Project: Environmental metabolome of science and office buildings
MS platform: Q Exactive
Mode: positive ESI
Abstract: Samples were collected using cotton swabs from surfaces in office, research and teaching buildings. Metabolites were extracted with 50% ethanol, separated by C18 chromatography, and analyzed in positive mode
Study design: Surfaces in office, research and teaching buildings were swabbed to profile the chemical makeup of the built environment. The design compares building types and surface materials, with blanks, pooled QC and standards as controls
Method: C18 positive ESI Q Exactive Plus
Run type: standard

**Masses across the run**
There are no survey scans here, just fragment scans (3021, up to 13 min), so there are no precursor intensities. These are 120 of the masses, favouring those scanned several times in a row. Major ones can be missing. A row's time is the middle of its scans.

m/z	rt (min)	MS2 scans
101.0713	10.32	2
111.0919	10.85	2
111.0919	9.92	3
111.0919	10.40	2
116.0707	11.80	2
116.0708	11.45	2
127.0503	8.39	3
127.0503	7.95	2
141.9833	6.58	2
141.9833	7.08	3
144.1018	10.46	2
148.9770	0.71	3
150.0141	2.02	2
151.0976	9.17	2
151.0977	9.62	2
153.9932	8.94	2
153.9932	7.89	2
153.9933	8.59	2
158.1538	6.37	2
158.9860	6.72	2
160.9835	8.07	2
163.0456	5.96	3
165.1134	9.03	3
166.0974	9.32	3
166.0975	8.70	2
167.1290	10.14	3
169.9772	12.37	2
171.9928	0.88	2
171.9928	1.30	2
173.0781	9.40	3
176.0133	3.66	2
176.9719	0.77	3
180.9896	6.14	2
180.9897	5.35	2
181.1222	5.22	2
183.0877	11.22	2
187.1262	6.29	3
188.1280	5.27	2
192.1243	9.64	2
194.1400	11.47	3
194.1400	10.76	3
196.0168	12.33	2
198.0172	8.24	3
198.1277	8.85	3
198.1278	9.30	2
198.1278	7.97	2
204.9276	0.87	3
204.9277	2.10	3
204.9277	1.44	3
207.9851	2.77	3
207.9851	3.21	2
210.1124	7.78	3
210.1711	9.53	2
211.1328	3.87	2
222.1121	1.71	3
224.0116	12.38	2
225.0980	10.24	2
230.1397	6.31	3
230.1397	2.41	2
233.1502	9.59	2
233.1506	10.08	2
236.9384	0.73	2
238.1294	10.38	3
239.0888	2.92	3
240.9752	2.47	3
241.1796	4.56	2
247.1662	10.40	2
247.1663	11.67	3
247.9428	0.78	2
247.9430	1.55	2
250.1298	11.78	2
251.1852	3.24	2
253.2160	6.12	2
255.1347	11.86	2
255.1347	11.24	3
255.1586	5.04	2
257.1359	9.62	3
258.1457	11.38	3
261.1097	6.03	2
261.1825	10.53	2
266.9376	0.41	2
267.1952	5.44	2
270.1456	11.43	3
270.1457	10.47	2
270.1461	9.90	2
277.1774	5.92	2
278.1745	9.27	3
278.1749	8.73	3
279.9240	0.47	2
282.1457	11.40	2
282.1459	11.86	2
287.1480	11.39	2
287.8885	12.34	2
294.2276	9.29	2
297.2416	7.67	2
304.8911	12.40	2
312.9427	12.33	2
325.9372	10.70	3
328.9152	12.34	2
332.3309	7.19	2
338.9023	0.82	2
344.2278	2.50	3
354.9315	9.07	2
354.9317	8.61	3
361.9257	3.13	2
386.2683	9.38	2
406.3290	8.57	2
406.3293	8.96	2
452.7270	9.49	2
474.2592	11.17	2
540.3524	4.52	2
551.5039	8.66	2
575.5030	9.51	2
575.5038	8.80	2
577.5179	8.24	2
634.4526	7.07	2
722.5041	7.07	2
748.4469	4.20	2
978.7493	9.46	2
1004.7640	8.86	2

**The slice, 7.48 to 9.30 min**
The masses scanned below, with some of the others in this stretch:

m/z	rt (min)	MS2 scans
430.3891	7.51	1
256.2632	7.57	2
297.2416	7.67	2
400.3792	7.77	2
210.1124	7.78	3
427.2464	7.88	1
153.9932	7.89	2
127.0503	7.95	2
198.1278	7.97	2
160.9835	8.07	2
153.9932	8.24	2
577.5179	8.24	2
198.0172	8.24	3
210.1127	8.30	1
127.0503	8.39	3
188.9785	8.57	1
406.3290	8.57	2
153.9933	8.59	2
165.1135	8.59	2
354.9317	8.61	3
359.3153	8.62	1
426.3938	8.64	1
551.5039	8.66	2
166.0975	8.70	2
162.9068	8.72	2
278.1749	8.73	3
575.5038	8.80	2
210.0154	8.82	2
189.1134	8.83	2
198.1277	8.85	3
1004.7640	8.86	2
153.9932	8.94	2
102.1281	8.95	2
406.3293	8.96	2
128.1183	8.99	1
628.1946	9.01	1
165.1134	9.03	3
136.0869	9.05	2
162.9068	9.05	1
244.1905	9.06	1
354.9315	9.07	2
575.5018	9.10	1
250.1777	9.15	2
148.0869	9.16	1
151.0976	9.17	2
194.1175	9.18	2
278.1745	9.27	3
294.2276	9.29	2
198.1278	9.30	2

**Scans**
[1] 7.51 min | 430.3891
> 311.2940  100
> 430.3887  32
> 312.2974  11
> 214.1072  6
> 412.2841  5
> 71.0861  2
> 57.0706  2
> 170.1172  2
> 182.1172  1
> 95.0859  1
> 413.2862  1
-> Tentative composition C25H52NO4+.
Structure candidates for C25H52NO4 [M]+, most likely first: 0.45 bis(2-hydroxyethyl)-methyl-(2-octadecanoyloxyethyl)azanium, CCCCCCCCCCCCCCCCCC(=O)OCC[N+](C)(CCO)CCO | 0.55 none of these
Peaks: 311.2940 C20H39O2+ (C5H13NO2 lost) | 430.3887 C25H52NO4+ precursor

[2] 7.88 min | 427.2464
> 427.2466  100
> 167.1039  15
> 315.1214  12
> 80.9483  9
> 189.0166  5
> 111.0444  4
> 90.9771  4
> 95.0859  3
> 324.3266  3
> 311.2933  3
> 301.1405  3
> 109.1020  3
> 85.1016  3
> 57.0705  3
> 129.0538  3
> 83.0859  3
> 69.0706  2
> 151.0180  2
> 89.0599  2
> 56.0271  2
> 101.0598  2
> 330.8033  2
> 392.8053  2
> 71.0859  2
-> Ion C24H36NaO5+, likely [M+Na]+ of C24H36O5; structure open. Likely class: Benzene and substituted derivatives.
Structure candidates for C24H36O5 [M+Na]+, most likely first: 0.13 2-O-octanoyl 1-O-octyl benzene-1,2-dicarboxylate, CCCCCCCCOC(=O)c1ccccc1C(=O)OC(=O)CCCCCCC | 0.87 none of these
Peaks: 57.0705 C4H9+ | 69.0706 C5H9+ | 71.0859 C5H11+ | 83.0859 C6H11+ | 85.1016 C6H13+ | 95.0859 C7H11+ | 101.0598 C5H9O2+ | 109.1020 C8H13+ | 111.0444 C6H7O2+ | 129.0538 C6H9O3+ | 167.1039 C8H16NaO2+ | 189.0166 C8H6NaO4+ | 301.1405 C16H22NaO4+ (C8H14O lost) | 315.1214 C16H20NaO5+ (C8H16 lost) | 427.2466 C24H36NaO5+ precursor

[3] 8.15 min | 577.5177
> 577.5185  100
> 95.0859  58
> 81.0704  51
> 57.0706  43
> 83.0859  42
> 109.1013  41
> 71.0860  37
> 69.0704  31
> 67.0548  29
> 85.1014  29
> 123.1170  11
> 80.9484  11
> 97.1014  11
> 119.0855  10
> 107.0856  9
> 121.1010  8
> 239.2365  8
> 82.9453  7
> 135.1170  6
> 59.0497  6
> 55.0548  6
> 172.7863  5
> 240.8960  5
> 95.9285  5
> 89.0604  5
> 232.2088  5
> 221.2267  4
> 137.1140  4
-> Composition C37H69O4+; not identified further. Likely class: Glycerolipids.
Peaks: 55.0548 C4H7+ | 57.0706 C4H9+ | 59.0497 C3H7O+ | 67.0548 C5H7+ | 69.0704 C5H9+ | 71.0860 C5H11+ | 81.0704 C6H9+ | 83.0859 C6H11+ | 85.1014 C6H13+ | 95.0859 C7H11+ | 97.1014 C7H13+ | 107.0856 C8H11+ | 109.1013 C8H13+ | 119.0855 C9H11+ | 121.1010 C9H13+ | 123.1170 C9H15+ | 135.1170 C10H15+ | 221.2267 C16H29+ | 239.2365 C16H31O+ | 577.5185 C37H69O4+ precursor

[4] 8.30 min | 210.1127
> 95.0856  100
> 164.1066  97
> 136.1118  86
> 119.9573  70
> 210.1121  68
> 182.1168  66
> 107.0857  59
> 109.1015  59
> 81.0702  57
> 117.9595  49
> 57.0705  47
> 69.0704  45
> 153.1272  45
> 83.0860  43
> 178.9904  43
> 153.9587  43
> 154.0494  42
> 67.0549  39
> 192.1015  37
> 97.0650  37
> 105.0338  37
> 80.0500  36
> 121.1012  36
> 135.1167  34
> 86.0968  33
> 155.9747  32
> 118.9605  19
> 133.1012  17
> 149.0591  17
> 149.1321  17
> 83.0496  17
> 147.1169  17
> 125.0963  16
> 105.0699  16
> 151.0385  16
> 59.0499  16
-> Ion C11H16NO3+, likely [M+H]+ of C11H15NO3; structure open.
Peaks: 57.0705 C4H9+ (C7H7NO3 lost) | 59.0499 C3H7O+ (C8H9NO2 lost) | 67.0549 C5H7+ (C6H9NO3 lost) | 69.0704 C5H9+ (C6H7NO3 lost) | 80.0500 C5H6N+ (C6H10O3 lost) | 81.0702 C6H9+ (C5H7NO3 lost) | 83.0496 C5H7O+ (C6H9NO2 lost) | 83.0860 C6H11+ (C5H5NO3 lost) | 86.0968 C5H12N+ (C6H4O3 lost) | 95.0856 C7H11+ (C4H5NO3 lost) | 97.0650 C6H9O+ (C5H7NO2 lost) | 105.0338 C7H5O+ (C4H11NO2 lost) | 105.0699 C8H9+ (C3H7NO3 lost) | 107.0857 C8H11+ (C3H5NO3 lost) | 109.1015 C8H13+ (C3H3NO3 lost) | 121.1012 C9H13+ (C2H3NO3 lost) | 125.0963 C8H13O+ (C3H3NO2 lost) | 133.1012 C10H13+ (CH3NO3 lost) | 135.1167 C10H15+ (CHNO3 lost) | 136.1118 C9H14N+ (C2H2O3 lost) | 149.0591 C9H9O2+ (C2H7NO lost) | 151.0385 C8H7O3+ (C3H9N lost) | 154.0494 C7H8NO3+ (C4H8 lost) | 164.1066 C10H14NO+ (CH2O2 lost) | 192.1015 C11H14NO2+ (H2O lost) | 210.1121 C11H16NO3+ precursor

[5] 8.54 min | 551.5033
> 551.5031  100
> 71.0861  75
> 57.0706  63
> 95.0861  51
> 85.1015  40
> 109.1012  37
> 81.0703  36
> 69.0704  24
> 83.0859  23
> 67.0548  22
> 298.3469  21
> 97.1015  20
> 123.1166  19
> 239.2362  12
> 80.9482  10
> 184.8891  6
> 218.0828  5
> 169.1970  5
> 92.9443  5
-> Composition C35H67O4+; not identified further.
Peaks: 57.0706 C4H9+ | 67.0548 C5H7+ | 69.0704 C5H9+ | 71.0861 C5H11+ | 81.0703 C6H9+ | 83.0859 C6H11+ | 85.1015 C6H13+ | 95.0861 C7H11+ | 97.1015 C7H13+ | 109.1012 C8H13+ | 123.1166 C9H15+ | 239.2362 C16H31O+ | 551.5031 C35H67O4+ precursor

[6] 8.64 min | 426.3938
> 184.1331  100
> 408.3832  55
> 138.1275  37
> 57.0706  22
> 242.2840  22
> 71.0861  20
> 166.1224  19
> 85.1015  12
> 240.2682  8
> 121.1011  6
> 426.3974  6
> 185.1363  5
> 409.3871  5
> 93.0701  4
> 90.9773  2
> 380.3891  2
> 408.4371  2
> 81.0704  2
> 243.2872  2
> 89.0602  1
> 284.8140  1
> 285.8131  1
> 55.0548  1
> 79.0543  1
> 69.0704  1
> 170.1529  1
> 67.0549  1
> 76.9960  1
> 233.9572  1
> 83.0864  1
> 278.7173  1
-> Ion C26H52NO3+, likely [M+H]+ of C26H51NO3; structure open.
Structure candidates for C26H51NO3 [M+H]+, most likely first: 0.20 CCCCCCCCCCCCCCCCNC(=O)CCCCCCCCC(=O)O (in silico) | 0.80 none of these
Peaks: 57.0706 C4H9+ | 71.0861 C5H11+ | 85.1015 C6H13+ | 93.0701 C7H9+ | 121.1011 C9H13+ | 138.1275 C9H16N+ | 166.1224 C10H16NO+ | 184.1331 C10H18NO2+ | 240.2682 C16H34N+ (C10H18O3 lost) | 242.2840 C16H36N+ (C10H16O3 lost) | 408.3832 C26H50NO2+ (H2O lost) | 426.3974 C26H52NO3+ precursor

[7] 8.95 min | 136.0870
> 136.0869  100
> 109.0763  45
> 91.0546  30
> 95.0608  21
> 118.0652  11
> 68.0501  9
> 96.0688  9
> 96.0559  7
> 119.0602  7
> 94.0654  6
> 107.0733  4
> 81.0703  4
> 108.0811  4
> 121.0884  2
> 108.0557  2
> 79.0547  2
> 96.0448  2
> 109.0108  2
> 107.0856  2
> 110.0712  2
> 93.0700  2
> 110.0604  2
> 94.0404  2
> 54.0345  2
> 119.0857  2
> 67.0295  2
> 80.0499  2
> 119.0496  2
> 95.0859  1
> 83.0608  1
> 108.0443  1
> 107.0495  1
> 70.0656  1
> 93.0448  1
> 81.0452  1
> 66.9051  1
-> Composition C7H10N3+; not identified further.
Peaks: 68.0501 C4H6N+ (C3H4N2 lost) | 79.0547 C6H7+ (CH3N3 lost) | 81.0703 C6H9+ (CHN3 lost) | 94.0654 C6H8N+ (CH2N2 lost) | 95.0608 C5H7N2+ (C2H3N lost) | 96.0559 C4H6N3+ (C3H4 lost) | 108.0557 C5H6N3+ (C2H4 lost) | 109.0763 C6H9N2+ (HCN lost) | 110.0712 C5H8N3+ (C2H2 lost) | 119.0602 C7H7N2+ (NH3 lost) | 136.0869 C7H10N3+ precursor

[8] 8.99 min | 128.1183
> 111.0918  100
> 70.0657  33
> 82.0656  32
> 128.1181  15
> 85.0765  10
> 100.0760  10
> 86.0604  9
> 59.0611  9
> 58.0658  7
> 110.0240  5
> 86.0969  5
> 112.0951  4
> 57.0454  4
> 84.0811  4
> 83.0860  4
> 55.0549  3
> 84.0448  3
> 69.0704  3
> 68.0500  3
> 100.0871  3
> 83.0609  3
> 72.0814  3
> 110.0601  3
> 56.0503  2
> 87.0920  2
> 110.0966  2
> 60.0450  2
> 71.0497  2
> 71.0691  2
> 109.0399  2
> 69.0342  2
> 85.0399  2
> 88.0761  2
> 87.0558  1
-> Composition C6H14N3+; not identified further.
Peaks: 58.0658 C3H8N+ (C3H6N2 lost) | 59.0611 C2H7N2+ (C4H7N lost) | 70.0657 C4H8N+ (C2H6N2 lost) | 82.0656 C5H8N+ (CH6N2 lost) | 85.0765 C4H9N2+ (C2H5N lost) | 86.0969 C5H12N+ (CH2N2 lost) | 111.0918 C6H11N2+ (NH3 lost) | 128.1181 C6H14N3+ precursor

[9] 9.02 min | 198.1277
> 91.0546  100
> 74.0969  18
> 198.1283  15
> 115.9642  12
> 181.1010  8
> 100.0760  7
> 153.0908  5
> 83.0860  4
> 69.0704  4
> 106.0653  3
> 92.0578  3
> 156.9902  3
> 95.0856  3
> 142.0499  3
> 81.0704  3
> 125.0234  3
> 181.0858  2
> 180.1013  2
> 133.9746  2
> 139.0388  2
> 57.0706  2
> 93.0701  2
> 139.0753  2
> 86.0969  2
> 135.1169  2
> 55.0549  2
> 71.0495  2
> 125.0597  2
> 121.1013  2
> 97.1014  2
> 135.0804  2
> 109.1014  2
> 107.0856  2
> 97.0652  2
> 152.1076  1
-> Composition C14H16N+; not identified further.
Peaks: 83.0860 C6H11+ (C8H5N lost) | 91.0546 C7H7+ (C7H9N lost) | 181.1010 C14H13+ (NH3 lost) | 198.1283 C14H16N+ precursor

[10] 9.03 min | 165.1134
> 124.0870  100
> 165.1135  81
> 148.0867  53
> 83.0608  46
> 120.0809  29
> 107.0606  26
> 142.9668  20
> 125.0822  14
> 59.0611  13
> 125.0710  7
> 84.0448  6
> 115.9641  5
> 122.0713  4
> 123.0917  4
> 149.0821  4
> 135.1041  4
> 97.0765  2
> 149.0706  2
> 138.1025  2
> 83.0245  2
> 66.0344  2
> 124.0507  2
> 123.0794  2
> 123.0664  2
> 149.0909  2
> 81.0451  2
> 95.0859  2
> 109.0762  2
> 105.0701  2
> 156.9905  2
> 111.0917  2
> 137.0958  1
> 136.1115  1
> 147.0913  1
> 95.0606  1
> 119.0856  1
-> Composition C8H13N4+; not identified further.
Peaks: 59.0611 C2H7N2+ (C6H6N2 lost) | 83.0608 C4H7N2+ (C4H6N2 lost) | 107.0606 C6H7N2+ (C2H6N2 lost) | 122.0713 C6H8N3+ (C2H5N lost) | 123.0917 C7H11N2+ (CH2N2 lost) | 124.0870 C6H10N3+ (C2H3N lost) | 125.0822 C5H9N4+ (C3H4 lost) | 148.0867 C8H10N3+ (NH3 lost) | 165.1135 C8H13N4+ precursor

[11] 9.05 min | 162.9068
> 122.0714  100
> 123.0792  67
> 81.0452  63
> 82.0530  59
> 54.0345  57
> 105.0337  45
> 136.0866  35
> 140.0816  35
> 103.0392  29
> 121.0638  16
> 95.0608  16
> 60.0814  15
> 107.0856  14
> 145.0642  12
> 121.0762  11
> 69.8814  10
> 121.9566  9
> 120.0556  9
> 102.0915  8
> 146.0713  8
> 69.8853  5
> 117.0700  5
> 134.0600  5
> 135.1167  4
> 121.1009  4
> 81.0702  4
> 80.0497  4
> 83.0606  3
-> No formula scored well. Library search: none.

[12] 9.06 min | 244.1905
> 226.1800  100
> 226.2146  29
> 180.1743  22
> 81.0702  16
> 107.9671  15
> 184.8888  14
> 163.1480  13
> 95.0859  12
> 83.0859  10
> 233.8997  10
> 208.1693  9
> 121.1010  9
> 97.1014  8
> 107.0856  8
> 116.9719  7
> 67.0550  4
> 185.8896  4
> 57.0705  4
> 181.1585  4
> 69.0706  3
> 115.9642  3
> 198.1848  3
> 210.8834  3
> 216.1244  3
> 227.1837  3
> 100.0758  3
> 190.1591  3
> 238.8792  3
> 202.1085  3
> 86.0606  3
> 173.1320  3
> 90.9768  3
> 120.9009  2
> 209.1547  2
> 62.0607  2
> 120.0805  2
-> Ion C13H26NO3+, likely [M+H]+ of C13H25NO3; structure open.
Structure candidates for C13H25NO3 [M+H]+, most likely first: 0.21 13-amino-13-oxotridecanoic acid, NC(=O)CCCCCCCCCCCC(=O)O (in silico) | 0.79 none of these
Peaks: 67.0550 C5H7+ (C8H19NO3 lost) | 81.0702 C6H9+ (C7H17NO3 lost) | 83.0859 C6H11+ (C7H15NO3 lost) | 95.0859 C7H11+ (C6H15NO3 lost) | 97.1014 C7H13+ (C6H13NO3 lost) | 107.0856 C8H11+ | 121.1010 C9H13+ | 163.1480 C12H19+ | 180.1743 C12H22N+ (CH2O2 + H2O lost) | 208.1693 C13H22NO+ (2 H2O lost) | 226.1800 C13H24NO2+ (H2O lost)

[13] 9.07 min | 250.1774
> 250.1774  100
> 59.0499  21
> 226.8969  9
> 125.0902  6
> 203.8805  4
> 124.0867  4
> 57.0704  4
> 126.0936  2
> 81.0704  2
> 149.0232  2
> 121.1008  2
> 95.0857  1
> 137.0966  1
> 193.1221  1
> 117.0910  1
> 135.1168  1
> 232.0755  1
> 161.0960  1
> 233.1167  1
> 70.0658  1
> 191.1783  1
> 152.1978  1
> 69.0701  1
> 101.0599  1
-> Composition C13H25NNaO2+; not identified further. This ion alone may not settle the call.
Peaks: 57.0704 C4H9+ (C9H16NNaO2 lost) | 59.0499 C3H7O+ (C10H18NNaO lost) | 69.0701 C5H9+ (C8H16NNaO2 lost) | 70.0658 C4H8N+ (C9H17NaO2 lost) | 81.0704 C6H9+ (C7H16NNaO2 lost) | 95.0857 C7H11+ (C6H14NNaO2 lost) | 101.0599 C5H9O2+ (C8H16NNa lost) | 117.0910 C6H13O2+ (C7H12NNa lost) | 121.1008 C9H13+ | 135.1168 C10H15+ | 137.0966 C9H13O+ | 250.1774 C13H25NNaO2+ precursor

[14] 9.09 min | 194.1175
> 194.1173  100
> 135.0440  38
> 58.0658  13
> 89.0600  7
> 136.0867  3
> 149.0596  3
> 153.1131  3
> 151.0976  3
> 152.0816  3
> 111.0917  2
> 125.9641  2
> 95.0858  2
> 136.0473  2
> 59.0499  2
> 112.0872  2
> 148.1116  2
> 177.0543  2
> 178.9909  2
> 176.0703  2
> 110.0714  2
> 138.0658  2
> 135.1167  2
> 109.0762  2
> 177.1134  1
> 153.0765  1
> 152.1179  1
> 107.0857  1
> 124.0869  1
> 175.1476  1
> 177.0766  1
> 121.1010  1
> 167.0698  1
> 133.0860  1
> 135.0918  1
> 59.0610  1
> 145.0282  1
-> Composition C11H16NO2+; not identified further.
Structure candidates for C11H16NO2 [M]+, most likely first: 0.41 (4-carboxyphenyl)methyl-trimethylazanium, C[N+](C)(C)Cc1ccc(C(=O)O)cc1 | 0.59 none of these
Peaks: 58.0658 C3H8N+ (C8H8O2 lost) | 59.0499 C3H7O+ (C8H9NO lost) | 95.0858 C7H11+ (C4H5NO2 lost) | 135.0440 C8H7O2+ (C3H9N lost) | 135.1167 C10H15+ (CHNO2 lost) | 148.1116 C10H14N+ (CH2O2 lost) | 149.0596 C9H9O2+ (C2H7N lost) | 194.1173 C11H16NO2+ precursor

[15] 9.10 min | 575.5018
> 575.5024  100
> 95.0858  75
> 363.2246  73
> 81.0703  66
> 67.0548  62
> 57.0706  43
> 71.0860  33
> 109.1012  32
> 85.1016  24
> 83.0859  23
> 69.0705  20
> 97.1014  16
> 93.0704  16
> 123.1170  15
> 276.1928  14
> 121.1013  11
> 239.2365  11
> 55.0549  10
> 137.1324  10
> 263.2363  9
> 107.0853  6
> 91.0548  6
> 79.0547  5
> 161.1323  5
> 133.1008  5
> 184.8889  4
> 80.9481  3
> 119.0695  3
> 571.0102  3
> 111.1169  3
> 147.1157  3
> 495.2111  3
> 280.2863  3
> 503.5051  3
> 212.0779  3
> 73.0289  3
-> Ion C37H67O4+, likely [M+H-H2O]+ of C37H68O5; structure open.
Peaks: 55.0549 C4H7+ | 57.0706 C4H9+ | 67.0548 C5H7+ | 69.0705 C5H9+ | 71.0860 C5H11+ | 79.0547 C6H7+ | 81.0703 C6H9+ | 83.0859 C6H11+ | 85.1016 C6H13+ | 91.0548 C7H7+ | 93.0704 C7H9+ | 95.0858 C7H11+ | 97.1014 C7H13+ | 107.0853 C8H11+ | 109.1012 C8H13+ | 119.0695 C5H11O3+ | 121.1013 C9H13+ | 123.1170 C9H15+ | 133.1008 C10H13+ | 137.1324 C10H17+ | 161.1323 C12H17+ | 239.2365 C16H31O+ | 263.2363 C18H31O+ | 575.5024 C37H67O4+ precursor

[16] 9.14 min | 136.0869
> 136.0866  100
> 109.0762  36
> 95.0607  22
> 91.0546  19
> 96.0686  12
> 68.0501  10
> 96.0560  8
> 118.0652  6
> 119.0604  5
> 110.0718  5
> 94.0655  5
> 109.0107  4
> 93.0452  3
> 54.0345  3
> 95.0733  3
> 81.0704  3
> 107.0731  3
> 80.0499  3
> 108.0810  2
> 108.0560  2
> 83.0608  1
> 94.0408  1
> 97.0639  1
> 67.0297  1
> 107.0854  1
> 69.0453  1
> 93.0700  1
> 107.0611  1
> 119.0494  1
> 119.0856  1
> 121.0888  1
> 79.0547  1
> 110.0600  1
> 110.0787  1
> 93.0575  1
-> Composition C7H10N3+; not identified further.
Peaks: 54.0345 C3H4N+ (C4H6N2 lost) | 68.0501 C4H6N+ (C3H4N2 lost) | 80.0499 C5H6N+ (C2H4N2 lost) | 81.0704 C6H9+ (CHN3 lost) | 93.0452 C5H5N2+ (C2H5N lost) | 94.0655 C6H8N+ (CH2N2 lost) | 95.0607 C5H7N2+ (C2H3N lost) | 96.0560 C4H6N3+ (C3H4 lost) | 108.0560 C5H6N3+ (C2H4 lost) | 109.0762 C6H9N2+ (HCN lost) | 110.0718 C5H8N3+ (C2H2 lost) | 119.0604 C7H7N2+ (NH3 lost) | 136.0866 C7H10N3+ precursor

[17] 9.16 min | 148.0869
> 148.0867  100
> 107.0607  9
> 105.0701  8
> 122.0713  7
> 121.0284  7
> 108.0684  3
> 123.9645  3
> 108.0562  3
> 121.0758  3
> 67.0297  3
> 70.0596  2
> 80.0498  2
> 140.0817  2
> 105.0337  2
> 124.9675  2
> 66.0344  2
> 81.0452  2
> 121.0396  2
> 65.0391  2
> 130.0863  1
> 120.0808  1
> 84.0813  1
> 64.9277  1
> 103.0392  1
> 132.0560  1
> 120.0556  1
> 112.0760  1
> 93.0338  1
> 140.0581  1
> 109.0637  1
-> Composition C8H10N3+; not identified further.
Peaks: 65.0391 C5H5+ (C3H5N3 lost) | 66.0344 C4H4N+ (C4H6N2 lost) | 67.0297 C3H3N2+ (C5H7N lost) | 80.0498 C5H6N+ (C3H4N2 lost) | 81.0452 C4H5N2+ (C4H5N lost) | 107.0607 C6H7N2+ (C2H3N lost) | 108.0562 C5H6N3+ (C3H4 lost) | 108.0684 C6H8N2+• | 120.0556 C6H6N3+ (C2H4 lost) | 121.0758 C7H9N2+ (HCN lost) | 122.0713 C6H8N3+ (C2H2 lost) | 132.0560 C7H6N3+ (CH4 lost) | 148.0867 C8H10N3+ precursor

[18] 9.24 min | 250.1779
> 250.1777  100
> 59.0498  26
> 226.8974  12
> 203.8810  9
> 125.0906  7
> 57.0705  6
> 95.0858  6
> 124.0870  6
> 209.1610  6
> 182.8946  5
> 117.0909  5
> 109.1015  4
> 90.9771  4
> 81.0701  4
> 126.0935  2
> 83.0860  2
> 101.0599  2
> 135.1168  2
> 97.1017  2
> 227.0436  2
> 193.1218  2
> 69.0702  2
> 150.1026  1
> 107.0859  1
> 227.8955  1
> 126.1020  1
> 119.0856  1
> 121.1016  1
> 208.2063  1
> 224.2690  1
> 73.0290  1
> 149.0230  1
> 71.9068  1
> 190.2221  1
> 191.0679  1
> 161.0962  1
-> Composition C13H25NNaO2+; not identified further. This ion alone may not settle the call.
Peaks: 57.0705 C4H9+ (C9H16NNaO2 lost) | 59.0498 C3H7O+ (C10H18NNaO lost) | 69.0702 C5H9+ (C8H16NNaO2 lost) | 73.0290 C3H5O2+ (C10H20NNa lost) | 81.0701 C6H9+ (C7H16NNaO2 lost) | 83.0860 C6H11+ (C7H14NNaO2 lost) | 95.0858 C7H11+ (C6H14NNaO2 lost) | 97.1017 C7H13+ (C6H12NNaO2 lost) | 101.0599 C5H9O2+ (C8H16NNa lost) | 107.0859 C8H11+ | 109.1015 C8H13+ (C5H12NNaO2 lost) | 117.0909 C6H13O2+ (C7H12NNa lost) | 119.0856 C9H11+ | 121.1016 C9H13+ | 135.1168 C10H15+ | 250.1777 C13H25NNaO2+ precursor

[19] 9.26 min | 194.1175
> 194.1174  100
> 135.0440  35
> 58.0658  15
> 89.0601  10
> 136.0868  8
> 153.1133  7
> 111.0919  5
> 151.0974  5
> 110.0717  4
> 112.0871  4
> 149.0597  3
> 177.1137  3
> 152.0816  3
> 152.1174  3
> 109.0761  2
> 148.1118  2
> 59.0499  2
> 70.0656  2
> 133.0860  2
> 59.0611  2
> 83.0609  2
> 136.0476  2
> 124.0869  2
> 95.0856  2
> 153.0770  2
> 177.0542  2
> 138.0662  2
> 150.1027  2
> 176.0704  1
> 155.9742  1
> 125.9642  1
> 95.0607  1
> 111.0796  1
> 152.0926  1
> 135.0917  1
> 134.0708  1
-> Composition C11H16NO2+; not identified further.
Structure candidates for C11H16NO2 [M]+, most likely first: 0.41 (4-carboxyphenyl)methyl-trimethylazanium, C[N+](C)(C)Cc1ccc(C(=O)O)cc1 | 0.59 none of these
Peaks: 58.0658 C3H8N+ (C8H8O2 lost) | 59.0499 C3H7O+ (C8H9NO lost) | 70.0656 C4H8N+ (C7H8O2 lost) | 95.0856 C7H11+ (C4H5NO2 lost) | 135.0440 C8H7O2+ (C3H9N lost) | 148.1118 C10H14N+ (CH2O2 lost) | 149.0597 C9H9O2+ (C2H7N lost) | 194.1174 C11H16NO2+ precursor

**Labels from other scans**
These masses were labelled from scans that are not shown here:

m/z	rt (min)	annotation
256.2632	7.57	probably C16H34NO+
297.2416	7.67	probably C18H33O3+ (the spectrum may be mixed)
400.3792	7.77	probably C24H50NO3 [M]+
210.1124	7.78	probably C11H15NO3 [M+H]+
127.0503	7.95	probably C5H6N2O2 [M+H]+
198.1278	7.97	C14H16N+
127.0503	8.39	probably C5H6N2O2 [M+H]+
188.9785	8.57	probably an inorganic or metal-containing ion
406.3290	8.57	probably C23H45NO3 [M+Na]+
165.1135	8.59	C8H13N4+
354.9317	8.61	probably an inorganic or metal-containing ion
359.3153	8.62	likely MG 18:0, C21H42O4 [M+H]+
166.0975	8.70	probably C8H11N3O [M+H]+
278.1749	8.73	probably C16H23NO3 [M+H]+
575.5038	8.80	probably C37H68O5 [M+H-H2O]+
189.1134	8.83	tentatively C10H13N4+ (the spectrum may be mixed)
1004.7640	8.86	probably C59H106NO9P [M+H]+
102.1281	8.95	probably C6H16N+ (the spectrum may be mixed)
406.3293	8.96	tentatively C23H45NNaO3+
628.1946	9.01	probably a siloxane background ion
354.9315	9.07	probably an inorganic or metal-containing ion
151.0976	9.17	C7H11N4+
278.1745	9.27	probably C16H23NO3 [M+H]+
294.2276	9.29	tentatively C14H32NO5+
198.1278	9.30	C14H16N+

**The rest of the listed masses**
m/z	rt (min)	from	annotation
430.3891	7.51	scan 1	tentatively C25H52NO4+
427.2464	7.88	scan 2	probably C24H36O5 [M+Na]+
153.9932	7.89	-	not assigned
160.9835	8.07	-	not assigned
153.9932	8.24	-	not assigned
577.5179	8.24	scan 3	C37H69O4+
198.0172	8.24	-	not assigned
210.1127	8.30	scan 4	probably C11H15NO3 [M+H]+
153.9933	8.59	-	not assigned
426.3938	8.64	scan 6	probably C26H51NO3 [M+H]+
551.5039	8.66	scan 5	C35H67O4+
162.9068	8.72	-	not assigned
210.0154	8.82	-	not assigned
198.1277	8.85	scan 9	C14H16N+
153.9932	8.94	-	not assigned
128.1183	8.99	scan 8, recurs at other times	C6H14N3+ (perhaps background, or a peak's tail)
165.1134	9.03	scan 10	C8H13N4+
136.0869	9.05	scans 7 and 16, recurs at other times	C7H10N3+ (perhaps background, or a peak's tail)
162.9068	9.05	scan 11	not assigned
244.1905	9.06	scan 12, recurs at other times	probably C13H25NO3 [M+H]+ (perhaps background, or a peak's tail)
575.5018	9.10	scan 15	probably C37H68O5 [M+H-H2O]+
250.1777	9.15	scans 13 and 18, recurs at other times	probably C13H25NNaO2+ (perhaps background, or a peak's tail)
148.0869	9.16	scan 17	C8H10N3+
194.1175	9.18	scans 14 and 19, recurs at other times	C11H16NO2+ (perhaps background, or a peak's tail)